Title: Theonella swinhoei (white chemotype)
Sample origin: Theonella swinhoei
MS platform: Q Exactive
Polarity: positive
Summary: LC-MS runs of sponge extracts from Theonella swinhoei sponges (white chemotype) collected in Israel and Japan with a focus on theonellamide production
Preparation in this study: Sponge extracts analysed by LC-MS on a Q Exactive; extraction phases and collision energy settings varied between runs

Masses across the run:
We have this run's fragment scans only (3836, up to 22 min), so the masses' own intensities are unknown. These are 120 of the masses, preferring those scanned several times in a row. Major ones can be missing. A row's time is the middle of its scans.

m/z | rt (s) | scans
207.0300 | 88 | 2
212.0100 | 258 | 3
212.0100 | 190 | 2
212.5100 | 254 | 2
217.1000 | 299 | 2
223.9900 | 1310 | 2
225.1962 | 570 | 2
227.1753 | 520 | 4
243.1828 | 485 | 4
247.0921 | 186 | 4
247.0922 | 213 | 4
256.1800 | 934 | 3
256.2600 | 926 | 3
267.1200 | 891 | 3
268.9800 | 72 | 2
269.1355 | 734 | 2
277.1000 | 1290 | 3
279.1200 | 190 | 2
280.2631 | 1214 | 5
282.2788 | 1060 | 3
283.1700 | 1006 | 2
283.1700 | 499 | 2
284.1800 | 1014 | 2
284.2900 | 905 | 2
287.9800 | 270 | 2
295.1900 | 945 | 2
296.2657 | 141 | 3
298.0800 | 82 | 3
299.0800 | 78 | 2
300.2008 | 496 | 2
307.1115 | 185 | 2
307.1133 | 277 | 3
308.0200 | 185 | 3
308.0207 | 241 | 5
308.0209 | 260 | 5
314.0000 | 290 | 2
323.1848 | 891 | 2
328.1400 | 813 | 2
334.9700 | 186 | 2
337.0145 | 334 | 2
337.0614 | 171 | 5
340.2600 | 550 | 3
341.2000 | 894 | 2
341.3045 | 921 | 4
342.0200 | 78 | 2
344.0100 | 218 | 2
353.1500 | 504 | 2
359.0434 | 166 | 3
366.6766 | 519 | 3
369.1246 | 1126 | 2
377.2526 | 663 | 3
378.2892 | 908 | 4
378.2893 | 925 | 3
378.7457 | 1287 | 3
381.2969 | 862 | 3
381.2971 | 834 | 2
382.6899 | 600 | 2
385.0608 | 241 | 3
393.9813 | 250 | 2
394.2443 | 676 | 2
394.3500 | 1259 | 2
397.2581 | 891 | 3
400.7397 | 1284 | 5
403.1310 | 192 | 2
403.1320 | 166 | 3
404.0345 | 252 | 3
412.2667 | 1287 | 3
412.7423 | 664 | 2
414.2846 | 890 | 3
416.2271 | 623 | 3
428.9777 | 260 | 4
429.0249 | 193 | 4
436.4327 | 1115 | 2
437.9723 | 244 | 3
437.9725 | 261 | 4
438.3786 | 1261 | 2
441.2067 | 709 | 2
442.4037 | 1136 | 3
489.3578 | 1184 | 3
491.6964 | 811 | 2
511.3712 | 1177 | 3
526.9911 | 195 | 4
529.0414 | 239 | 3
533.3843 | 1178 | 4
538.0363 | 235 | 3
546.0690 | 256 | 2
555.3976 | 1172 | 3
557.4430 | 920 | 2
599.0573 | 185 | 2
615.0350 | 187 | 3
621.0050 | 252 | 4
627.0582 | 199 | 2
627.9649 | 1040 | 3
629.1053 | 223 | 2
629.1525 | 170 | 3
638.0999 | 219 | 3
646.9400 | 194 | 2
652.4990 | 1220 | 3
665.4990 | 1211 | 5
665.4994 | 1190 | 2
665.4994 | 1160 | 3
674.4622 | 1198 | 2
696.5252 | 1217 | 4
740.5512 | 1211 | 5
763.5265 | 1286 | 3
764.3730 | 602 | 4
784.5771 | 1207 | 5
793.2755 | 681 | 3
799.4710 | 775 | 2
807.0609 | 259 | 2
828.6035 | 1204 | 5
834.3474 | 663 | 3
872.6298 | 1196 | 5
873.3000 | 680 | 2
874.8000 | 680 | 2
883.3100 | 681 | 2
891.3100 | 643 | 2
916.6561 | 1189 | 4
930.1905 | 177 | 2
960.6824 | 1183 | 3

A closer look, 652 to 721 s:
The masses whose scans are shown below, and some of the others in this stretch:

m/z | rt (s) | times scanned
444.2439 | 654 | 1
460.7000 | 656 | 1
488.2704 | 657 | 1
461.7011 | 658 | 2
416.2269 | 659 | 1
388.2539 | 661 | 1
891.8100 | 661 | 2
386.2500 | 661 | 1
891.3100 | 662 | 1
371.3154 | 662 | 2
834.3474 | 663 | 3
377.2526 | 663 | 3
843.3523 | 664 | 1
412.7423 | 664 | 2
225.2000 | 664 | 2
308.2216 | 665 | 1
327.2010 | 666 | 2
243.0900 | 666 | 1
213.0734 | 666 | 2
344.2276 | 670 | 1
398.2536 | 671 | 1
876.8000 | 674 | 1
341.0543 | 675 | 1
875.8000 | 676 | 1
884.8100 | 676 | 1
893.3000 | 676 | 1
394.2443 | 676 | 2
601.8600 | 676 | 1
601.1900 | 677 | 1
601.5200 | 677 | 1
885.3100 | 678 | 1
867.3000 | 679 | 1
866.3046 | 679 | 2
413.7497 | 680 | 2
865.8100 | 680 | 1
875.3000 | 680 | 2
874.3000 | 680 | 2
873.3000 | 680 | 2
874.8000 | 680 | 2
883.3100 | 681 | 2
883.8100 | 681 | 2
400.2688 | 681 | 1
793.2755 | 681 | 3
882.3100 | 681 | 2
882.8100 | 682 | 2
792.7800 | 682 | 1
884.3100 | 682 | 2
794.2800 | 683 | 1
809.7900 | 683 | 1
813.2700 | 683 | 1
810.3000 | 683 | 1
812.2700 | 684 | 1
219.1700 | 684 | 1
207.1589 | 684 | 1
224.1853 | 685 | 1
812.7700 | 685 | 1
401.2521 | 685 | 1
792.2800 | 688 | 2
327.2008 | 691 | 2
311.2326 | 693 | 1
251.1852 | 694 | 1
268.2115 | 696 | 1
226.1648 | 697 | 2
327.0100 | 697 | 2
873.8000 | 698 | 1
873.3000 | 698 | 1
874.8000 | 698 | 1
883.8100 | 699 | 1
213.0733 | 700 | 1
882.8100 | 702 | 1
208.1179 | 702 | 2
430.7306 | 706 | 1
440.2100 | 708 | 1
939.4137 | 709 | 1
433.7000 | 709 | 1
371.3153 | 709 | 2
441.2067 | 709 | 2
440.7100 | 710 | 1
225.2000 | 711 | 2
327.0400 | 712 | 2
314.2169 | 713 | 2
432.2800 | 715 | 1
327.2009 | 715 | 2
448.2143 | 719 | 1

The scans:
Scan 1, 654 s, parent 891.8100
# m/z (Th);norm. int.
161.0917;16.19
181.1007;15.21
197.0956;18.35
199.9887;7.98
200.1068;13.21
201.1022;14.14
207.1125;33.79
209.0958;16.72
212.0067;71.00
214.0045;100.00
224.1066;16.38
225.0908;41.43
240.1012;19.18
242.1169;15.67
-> Formula: undetermined. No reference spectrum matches.

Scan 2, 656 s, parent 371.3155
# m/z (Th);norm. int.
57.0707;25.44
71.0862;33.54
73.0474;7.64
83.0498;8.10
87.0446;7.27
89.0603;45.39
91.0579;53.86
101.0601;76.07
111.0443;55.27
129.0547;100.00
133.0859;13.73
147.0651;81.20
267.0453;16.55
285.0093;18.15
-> Likely Di(2-ethylhexyl) adipate, CCCCC(CC)COC(=O)CCCCC(=O)OCC(CC)CCCC (C22H42O4, [M+H]+). Likely class: Fatty Acyls.
Peak formulas, by exact mass: 147.0651 C6H11O4+; 129.0547 C6H9O3+; 111.0443 C6H7O2+; 101.0601 C5H9O2+; 87.0446 C4H7O2+; 83.0498 C5H7O+; 71.0862 C5H11+; 57.0707 C4H9+
Ranked candidates for C22H42O4 [M+H]+: Di(2-ethylhexyl) adipate, CCCCC(CC)COC(=O)CCCCC(=O)OCC(CC)CCCC (0.84); something else (0.16)

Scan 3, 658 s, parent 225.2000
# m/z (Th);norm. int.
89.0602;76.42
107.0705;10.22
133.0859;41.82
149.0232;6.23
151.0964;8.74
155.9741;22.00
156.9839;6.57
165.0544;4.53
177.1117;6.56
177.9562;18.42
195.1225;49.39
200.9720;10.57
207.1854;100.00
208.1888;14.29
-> Formula: undetermined. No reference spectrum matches.

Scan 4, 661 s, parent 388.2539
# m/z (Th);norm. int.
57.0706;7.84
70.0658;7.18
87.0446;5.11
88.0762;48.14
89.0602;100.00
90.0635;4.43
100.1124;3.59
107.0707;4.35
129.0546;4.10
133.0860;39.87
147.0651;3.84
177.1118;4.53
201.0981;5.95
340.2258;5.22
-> The ion is C16H38NO9+. Likely class: Organooxygen compounds.
Peak formulas, by exact mass: 177.1118 C8H17O4+; 133.0860 C6H13O3+; 129.0546 C6H9O3+; 107.0707 C4H11O3+; 89.0602 C4H9O2+; 87.0446 C4H7O2+; 57.0706 C4H9+

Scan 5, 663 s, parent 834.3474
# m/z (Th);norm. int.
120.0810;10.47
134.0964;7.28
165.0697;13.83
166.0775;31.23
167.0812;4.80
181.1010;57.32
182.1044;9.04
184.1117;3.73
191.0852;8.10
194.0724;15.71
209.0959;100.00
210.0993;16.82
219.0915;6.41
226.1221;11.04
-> Low-mass fragments fit 134.0964 C9H12N+, 120.0810 C8H10N+. Formula: undetermined. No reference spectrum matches.

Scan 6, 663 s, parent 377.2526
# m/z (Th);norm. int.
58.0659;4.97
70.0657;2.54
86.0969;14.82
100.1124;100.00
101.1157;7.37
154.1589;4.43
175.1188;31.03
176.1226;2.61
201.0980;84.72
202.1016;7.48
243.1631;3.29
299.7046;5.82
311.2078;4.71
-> Low-mass fragments fit 100.1124 C6H14N+, 86.0969 C5H12N+. Formula: undetermined. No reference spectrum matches.

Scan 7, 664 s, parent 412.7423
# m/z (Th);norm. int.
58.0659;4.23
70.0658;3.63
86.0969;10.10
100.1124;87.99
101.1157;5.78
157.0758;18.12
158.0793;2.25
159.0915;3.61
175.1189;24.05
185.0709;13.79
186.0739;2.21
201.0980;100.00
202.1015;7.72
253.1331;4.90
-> Low-mass fragments fit 100.1124 C6H14N+, 86.0969 C5H12N+. Formula: undetermined. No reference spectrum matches.

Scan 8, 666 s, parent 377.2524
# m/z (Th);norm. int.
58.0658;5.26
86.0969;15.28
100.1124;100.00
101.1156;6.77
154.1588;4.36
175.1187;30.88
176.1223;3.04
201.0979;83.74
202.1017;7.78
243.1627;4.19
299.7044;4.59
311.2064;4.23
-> Low-mass fragments fit 100.1124 C6H14N+, 86.0969 C5H12N+, 58.0658 C3H8N+. Formula: undetermined. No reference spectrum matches.

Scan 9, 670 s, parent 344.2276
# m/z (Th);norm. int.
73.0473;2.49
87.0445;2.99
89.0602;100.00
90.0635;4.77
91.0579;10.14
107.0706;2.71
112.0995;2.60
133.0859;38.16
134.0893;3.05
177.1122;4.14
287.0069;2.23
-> [M+NH4]+ of C14H30O8: heptaethylene glycol, OCCOCCOCCOCCOCCOCCOCCO, or an isomer much like it. Likely class: Organooxygen compounds.
Peak formulas, by exact mass: 177.1122 C8H17O4+; 133.0859 C6H13O3+; 89.0602 C4H9O2+
Ranked candidates for C14H30O8 [M+NH4]+: heptaethylene glycol, OCCOCCOCCOCCOCCOCCOCCO (0.46); something else (0.54)

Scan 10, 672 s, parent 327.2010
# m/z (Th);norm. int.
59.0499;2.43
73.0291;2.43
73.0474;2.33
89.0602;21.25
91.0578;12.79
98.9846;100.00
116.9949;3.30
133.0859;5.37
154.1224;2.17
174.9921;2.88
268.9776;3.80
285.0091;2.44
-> The ion is C14H31O8+. Another ion of the same compound would help confirm this. Some main peaks are unassigned, so the spectrum may be mixed.

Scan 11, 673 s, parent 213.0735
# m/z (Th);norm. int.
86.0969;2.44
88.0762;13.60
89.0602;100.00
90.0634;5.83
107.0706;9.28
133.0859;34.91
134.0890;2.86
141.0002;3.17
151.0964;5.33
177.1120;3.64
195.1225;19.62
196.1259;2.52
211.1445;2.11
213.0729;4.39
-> Low-mass fragments fit 133.0859 C6H13O3+, 107.0706 C4H11O3+, 89.0602 C4H9O2+. Formula: undetermined. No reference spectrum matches.

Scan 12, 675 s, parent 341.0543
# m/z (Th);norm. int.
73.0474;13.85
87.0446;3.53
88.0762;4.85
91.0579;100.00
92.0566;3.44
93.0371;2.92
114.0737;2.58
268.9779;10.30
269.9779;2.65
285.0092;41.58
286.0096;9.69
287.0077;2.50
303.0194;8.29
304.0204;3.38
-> Tentative formulas, best first: C12H13N4O6S+ 0.10. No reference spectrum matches.

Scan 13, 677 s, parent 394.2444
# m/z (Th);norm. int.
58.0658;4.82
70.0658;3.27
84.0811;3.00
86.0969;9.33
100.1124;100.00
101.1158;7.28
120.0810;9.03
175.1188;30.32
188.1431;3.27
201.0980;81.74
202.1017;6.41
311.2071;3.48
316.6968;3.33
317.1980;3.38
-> Low-mass fragments fit 120.0810 C8H10N+, 100.1124 C6H14N+, 86.0969 C5H12N+. Formula: undetermined. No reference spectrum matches.

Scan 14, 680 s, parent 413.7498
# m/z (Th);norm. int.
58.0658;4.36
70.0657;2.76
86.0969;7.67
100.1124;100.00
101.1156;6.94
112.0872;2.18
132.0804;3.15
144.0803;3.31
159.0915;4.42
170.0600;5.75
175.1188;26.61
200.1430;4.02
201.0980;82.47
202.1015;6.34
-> Low-mass fragments fit 100.1124 C6H14N+, 86.0969 C5H12N+. Formula: undetermined. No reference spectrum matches.

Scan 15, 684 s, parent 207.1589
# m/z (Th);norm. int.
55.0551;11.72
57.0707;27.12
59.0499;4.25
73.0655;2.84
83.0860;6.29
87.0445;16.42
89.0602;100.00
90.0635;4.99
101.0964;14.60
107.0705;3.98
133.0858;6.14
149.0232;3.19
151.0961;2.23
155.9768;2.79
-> Likely Triethylene glycol monobutyl ether, CCCCOCCOCCOCCO (C10H22O4, [M+H]+). Likely class: Organooxygen compounds.
Peak formulas, by exact mass: 133.0858 C6H13O3+; 101.0964 C6H13O+; 89.0602 C4H9O2+; 87.0445 C4H7O2+; 83.0860 C6H11+; 59.0499 C3H7O+; 57.0707 C4H9+; 55.0551 C4H7+
Ranked candidates for C10H22O4 [M+H]+: Triethylene glycol monobutyl ether, CCCCOCCOCCOCCO (0.89); something else (0.11)

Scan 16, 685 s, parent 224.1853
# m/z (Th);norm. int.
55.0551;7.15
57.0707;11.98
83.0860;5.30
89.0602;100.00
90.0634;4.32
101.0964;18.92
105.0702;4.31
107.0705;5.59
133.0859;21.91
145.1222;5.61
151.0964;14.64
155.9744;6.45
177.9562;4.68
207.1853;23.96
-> Appears at about the same time as scan 15, and the two masses fit one molecule, C10H22O4, as [M+H]+ there and [M+NH4]+ here. Best structure, with high confidence: Triethylene glycol monobutyl ether, CCCCOCCOCCOCCO (C10H22O4, [M+NH4]+). Likely class: Organooxygen compounds.
Peak formulas, by exact mass: 151.0964 C6H15O4+; 145.1222 C8H17O2+; 107.0705 C4H11O3+; 105.0702 C8H9+; 101.0964 C6H13O+; 89.0602 C4H9O2+; 83.0860 C6H11+; 57.0707 C4H9+; 55.0551 C4H7+
Ranked candidates for C10H22O4 [M+NH4]+: Triethylene glycol monobutyl ether, CCCCOCCOCCOCCO (0.95); something else (0.05)

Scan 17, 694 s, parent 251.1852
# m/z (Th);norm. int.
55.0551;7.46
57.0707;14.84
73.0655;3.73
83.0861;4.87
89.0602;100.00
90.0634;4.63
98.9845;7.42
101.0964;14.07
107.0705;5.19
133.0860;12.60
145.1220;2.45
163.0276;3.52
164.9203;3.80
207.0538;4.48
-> Level 2: Tetraethyleneglycol monobutyl ether | C12H26O5 | [M+H]+ | CCCCOCCOCCOCCOCCO.
Peak formulas, by exact mass: 145.1220 C8H17O2+; 133.0860 C6H13O3+; 107.0705 C4H11O3+; 101.0964 C6H13O+; 89.0602 C4H9O2+; 83.0861 C6H11+; 73.0655 C4H9O+; 57.0707 C4H9+; 55.0551 C4H7+

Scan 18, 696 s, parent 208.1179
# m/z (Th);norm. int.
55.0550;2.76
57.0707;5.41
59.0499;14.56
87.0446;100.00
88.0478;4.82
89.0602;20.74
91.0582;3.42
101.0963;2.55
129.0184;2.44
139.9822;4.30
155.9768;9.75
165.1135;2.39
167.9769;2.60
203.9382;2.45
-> C8H18NO5+; most likely C8H14O5 as [M+NH4]+. No structure assigned.
Peak formulas, by exact mass: 89.0602 C4H9O2+; 87.0446 C4H7O2+; 59.0499 C3H7O+; 57.0707 C4H9+

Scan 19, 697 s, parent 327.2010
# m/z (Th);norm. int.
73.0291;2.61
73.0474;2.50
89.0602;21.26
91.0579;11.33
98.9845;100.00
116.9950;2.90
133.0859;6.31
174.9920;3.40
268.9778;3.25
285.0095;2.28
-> Ion formula probably C14H31O8+. The call may need more than this one scan. Some main peaks are unassigned, so the spectrum may be mixed.

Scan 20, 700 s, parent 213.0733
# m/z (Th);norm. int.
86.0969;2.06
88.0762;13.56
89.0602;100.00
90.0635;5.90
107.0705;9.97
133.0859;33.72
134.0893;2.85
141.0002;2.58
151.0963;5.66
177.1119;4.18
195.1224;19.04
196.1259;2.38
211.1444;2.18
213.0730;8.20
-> C8H14NaO5+; most likely C8H14O5 as [M+Na]+. No structure assigned. Another ion of the same compound would help confirm this.
Peak formulas, by exact mass: 213.0730 C8H14NaO5+ (precursor); 133.0859 C6H13O3+; 107.0705 C4H11O3+; 89.0602 C4H9O2+

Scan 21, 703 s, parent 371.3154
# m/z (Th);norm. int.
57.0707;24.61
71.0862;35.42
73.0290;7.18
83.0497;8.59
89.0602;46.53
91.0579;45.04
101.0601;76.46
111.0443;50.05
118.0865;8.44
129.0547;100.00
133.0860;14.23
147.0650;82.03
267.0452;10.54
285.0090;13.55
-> Likely Di(2-ethylhexyl) adipate, CCCCC(CC)COC(=O)CCCCC(=O)OCC(CC)CCCC (C22H42O4, [M+H]+). Likely class: Fatty Acyls.
Peak formulas, by exact mass: 147.0650 C6H11O4+; 129.0547 C6H9O3+; 111.0443 C6H7O2+; 101.0601 C5H9O2+; 83.0497 C5H7O+; 73.0290 C3H5O2+; 71.0862 C5H11+; 57.0707 C4H9+
Ranked candidates for C22H42O4 [M+H]+: Di(2-ethylhexyl) adipate, CCCCC(CC)COC(=O)CCCCC(=O)OCC(CC)CCCC (0.85); something else (0.15)

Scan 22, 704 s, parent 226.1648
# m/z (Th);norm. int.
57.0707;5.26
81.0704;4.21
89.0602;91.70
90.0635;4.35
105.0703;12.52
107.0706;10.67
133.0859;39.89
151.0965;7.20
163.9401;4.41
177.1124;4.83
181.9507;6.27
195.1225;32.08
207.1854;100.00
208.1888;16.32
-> C9H24NO5+; most likely C9H20O5 as [M+NH4]+. No structure assigned. Likely class: Organooxygen compounds.
Peak formulas, by exact mass: 195.1225 C8H19O5+; 177.1124 C8H17O4+; 151.0965 C6H15O4+; 133.0859 C6H13O3+; 107.0706 C4H11O3+; 105.0703 C8H9+; 89.0602 C4H9O2+; 81.0704 C6H9+; 57.0707 C4H9+
Ranked candidates for C9H20O5 [M+NH4]+: COCCOCCOCCOCCO (0.38); something else (0.62)

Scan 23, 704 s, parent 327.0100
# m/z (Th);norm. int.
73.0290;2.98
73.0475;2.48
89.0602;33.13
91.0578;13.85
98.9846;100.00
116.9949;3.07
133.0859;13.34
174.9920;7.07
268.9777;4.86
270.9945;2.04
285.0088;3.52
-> Low-mass fragments fit 89.0602 C4H9O2+. Formula: undetermined. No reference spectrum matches.

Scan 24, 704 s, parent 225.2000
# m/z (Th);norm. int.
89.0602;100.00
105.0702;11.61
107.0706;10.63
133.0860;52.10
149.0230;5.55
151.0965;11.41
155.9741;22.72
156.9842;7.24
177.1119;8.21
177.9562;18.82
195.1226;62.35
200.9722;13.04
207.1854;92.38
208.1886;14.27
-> Formula: undetermined. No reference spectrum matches.

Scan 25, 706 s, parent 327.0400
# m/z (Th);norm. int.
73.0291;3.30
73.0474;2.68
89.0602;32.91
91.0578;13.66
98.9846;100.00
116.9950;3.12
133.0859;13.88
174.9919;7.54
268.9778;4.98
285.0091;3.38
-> Low-mass fragments fit 133.0859 C6H13O3+, 89.0602 C4H9O2+. Formula: undetermined. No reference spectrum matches.

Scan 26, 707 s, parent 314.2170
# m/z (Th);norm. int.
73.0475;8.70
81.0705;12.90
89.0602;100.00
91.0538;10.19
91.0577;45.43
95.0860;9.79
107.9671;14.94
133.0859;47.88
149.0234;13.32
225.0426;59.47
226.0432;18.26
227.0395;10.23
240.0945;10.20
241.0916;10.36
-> C13H32NO7+; most likely C13H28O7 as [M+NH4]+. No structure assigned.

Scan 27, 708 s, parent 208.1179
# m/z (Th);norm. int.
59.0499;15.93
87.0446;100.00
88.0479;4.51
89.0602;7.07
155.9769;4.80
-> C8H18NO5+; most likely C8H14O5 as [M+NH4]+. No structure assigned.
Peak formulas, by exact mass: 89.0602 C4H9O2+; 87.0446 C4H7O2+; 59.0499 C3H7O+

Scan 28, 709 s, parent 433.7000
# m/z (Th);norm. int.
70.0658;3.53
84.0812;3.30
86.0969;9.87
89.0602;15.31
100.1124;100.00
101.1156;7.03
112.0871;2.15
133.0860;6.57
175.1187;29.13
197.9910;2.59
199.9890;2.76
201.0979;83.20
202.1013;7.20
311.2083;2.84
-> Low-mass fragments fit 133.0860 C6H13O3+, 100.1124 C6H14N+, 89.0602 C4H9O2+, 86.0969 C5H12N+. Formula: undetermined. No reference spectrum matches.

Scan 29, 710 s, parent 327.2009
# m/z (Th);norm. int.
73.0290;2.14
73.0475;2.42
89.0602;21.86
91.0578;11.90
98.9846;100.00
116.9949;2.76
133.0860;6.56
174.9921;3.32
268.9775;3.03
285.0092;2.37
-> Ion formula probably C14H31O8+. The call may need more than this one scan. Some main peaks are unassigned, so the spectrum may be mixed.

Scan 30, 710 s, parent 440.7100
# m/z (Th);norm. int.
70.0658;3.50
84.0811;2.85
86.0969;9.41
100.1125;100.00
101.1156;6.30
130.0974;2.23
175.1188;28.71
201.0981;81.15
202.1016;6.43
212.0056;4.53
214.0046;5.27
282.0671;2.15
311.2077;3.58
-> Low-mass fragments fit 100.1125 C6H14N+, 86.0969 C5H12N+. Formula: undetermined. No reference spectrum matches.

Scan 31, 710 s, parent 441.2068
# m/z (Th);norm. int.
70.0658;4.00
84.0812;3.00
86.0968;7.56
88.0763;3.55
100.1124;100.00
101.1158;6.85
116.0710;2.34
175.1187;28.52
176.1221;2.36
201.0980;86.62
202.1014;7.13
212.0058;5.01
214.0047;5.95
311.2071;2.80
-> Low-mass fragments fit 100.1124 C6H14N+, 86.0968 C5H12N+. Formula: undetermined. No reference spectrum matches.

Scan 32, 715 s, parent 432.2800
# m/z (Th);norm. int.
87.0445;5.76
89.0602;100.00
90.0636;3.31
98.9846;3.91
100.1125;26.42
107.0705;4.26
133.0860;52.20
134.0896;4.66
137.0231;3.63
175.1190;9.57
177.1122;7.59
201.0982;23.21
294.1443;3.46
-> The ion is C18H42NO10+. Likely class: Organooxygen compounds.
Peak formulas, by exact mass: 177.1122 C8H17O4+; 133.0860 C6H13O3+; 107.0705 C4H11O3+; 89.0602 C4H9O2+; 87.0445 C4H7O2+

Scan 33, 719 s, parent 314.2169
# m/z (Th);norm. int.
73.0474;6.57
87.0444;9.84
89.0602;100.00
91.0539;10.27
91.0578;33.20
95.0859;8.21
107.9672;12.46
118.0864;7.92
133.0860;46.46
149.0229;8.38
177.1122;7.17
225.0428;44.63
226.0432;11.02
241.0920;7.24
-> C13H32NO7+; most likely C13H28O7 as [M+NH4]+. No structure assigned.
Peak formulas, by exact mass: 133.0860 C6H13O3+; 95.0859 C7H11+; 91.0539 C7H7+; 89.0602 C4H9O2+; 87.0444 C4H7O2+
Ranked candidates for C13H28O7 [M+NH4]+: hexaethylene glycol monomethyl ether, COCCOCCOCCOCCOCCOCCO (0.35); something else (0.65)

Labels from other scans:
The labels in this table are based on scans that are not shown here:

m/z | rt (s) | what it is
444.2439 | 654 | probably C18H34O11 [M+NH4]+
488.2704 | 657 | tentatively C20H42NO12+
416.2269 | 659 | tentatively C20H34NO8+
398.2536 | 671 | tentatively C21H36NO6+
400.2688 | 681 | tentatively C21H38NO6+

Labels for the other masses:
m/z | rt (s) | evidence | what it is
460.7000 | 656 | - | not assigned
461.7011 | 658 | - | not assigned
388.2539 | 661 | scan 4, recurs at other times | C16H38NO9+ (perhaps background, or a peak's tail)
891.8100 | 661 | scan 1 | not assigned
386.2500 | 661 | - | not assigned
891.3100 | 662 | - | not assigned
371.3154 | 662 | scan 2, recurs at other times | likely Di(2-ethylhexyl) adipate, C22H42O4 [M+H]+, usually a lab contaminant (perhaps background, or a peak's tail)
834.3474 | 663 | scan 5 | not assigned
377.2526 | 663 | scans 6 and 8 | not assigned
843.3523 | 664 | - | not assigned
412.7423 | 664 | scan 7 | not assigned
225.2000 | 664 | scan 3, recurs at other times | not assigned (perhaps background, or a peak's tail)
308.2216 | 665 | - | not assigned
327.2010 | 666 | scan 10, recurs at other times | probably C14H31O8+ (the spectrum may be mixed) (perhaps background, or a peak's tail)
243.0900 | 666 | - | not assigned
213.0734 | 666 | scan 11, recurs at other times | not assigned (perhaps background, or a peak's tail)
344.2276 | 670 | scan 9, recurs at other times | heptaethylene glycol or an isomer, C14H30O8 [M+NH4]+, usually a lab contaminant (perhaps background, or a peak's tail)
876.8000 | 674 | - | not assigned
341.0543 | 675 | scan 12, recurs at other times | not assigned (perhaps background, or a peak's tail)
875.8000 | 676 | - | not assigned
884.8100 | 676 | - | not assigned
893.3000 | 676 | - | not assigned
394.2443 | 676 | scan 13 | not assigned
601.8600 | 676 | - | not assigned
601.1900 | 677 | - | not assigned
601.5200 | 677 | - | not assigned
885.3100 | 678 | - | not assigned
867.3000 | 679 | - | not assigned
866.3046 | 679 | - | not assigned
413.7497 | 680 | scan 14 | not assigned
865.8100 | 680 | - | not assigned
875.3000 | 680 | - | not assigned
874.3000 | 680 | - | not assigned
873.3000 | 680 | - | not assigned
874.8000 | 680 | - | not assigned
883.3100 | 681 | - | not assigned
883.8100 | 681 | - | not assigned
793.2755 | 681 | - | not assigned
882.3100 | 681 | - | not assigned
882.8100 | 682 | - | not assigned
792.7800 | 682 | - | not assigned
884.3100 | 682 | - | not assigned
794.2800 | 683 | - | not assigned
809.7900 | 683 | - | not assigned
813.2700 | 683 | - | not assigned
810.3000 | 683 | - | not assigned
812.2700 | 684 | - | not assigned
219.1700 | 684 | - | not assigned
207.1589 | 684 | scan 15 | likely Triethylene glycol monobutyl ether, C10H22O4 [M+H]+, usually a lab contaminant
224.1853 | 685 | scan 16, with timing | probably [M+NH4]+ of the molecule that gives 207.1589 (likely Triethylene glycol monobutyl ether), usually a lab contaminant
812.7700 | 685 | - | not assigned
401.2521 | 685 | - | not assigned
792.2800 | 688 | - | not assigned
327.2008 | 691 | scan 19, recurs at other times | tentatively C14H31O8+ (the spectrum may be mixed) (perhaps background, or a peak's tail)
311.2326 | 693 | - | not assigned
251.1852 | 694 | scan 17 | putatively Tetraethyleneglycol monobutyl ether, C12H26O5 [M+H]+, usually a lab contaminant
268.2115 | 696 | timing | probably [M+NH4]+ of the molecule that gives 251.1852 (putatively Tetraethyleneglycol monobutyl ether), usually a lab contaminant
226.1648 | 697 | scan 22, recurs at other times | probably C9H20O5 [M+NH4]+ (perhaps background, or a peak's tail)
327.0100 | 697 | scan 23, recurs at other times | not assigned (perhaps background, or a peak's tail)
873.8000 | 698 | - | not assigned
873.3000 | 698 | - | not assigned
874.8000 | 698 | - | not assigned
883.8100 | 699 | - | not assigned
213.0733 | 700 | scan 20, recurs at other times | probably C8H14O5 [M+Na]+ (perhaps background, or a peak's tail)
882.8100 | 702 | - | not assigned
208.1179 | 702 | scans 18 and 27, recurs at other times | probably C8H14O5 [M+NH4]+ (perhaps background, or a peak's tail)
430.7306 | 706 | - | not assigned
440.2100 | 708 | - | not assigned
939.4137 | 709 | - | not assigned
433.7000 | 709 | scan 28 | not assigned
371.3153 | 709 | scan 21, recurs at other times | likely Di(2-ethylhexyl) adipate, C22H42O4 [M+H]+, usually a lab contaminant (perhaps background, or a peak's tail)
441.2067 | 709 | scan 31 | not assigned
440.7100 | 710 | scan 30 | not assigned
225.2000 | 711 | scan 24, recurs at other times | not assigned (perhaps background, or a peak's tail)
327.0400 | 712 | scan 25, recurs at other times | not assigned (perhaps background, or a peak's tail)
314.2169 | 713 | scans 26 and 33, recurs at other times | probably C13H28O7 [M+NH4]+ (perhaps background, or a peak's tail)
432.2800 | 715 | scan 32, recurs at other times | C18H42NO10+ (perhaps background, or a peak's tail)
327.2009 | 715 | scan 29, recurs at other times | tentatively C14H31O8+ (the spectrum may be mixed) (perhaps background, or a peak's tail)
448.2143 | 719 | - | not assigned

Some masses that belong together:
- At 684 s, 2 masses probably come from one molecule, likely Triethylene glycol monobutyl ether (C10H22O4), usually a lab contaminant: 207.1589 [M+H]+ and 224.1853 [M+NH4]+.
- At 694 s, 2 masses probably come from one molecule, putatively Tetraethyleneglycol monobutyl ether (C12H26O5), usually a lab contaminant: 251.1852 [M+H]+ and 268.2115 [M+NH4]+.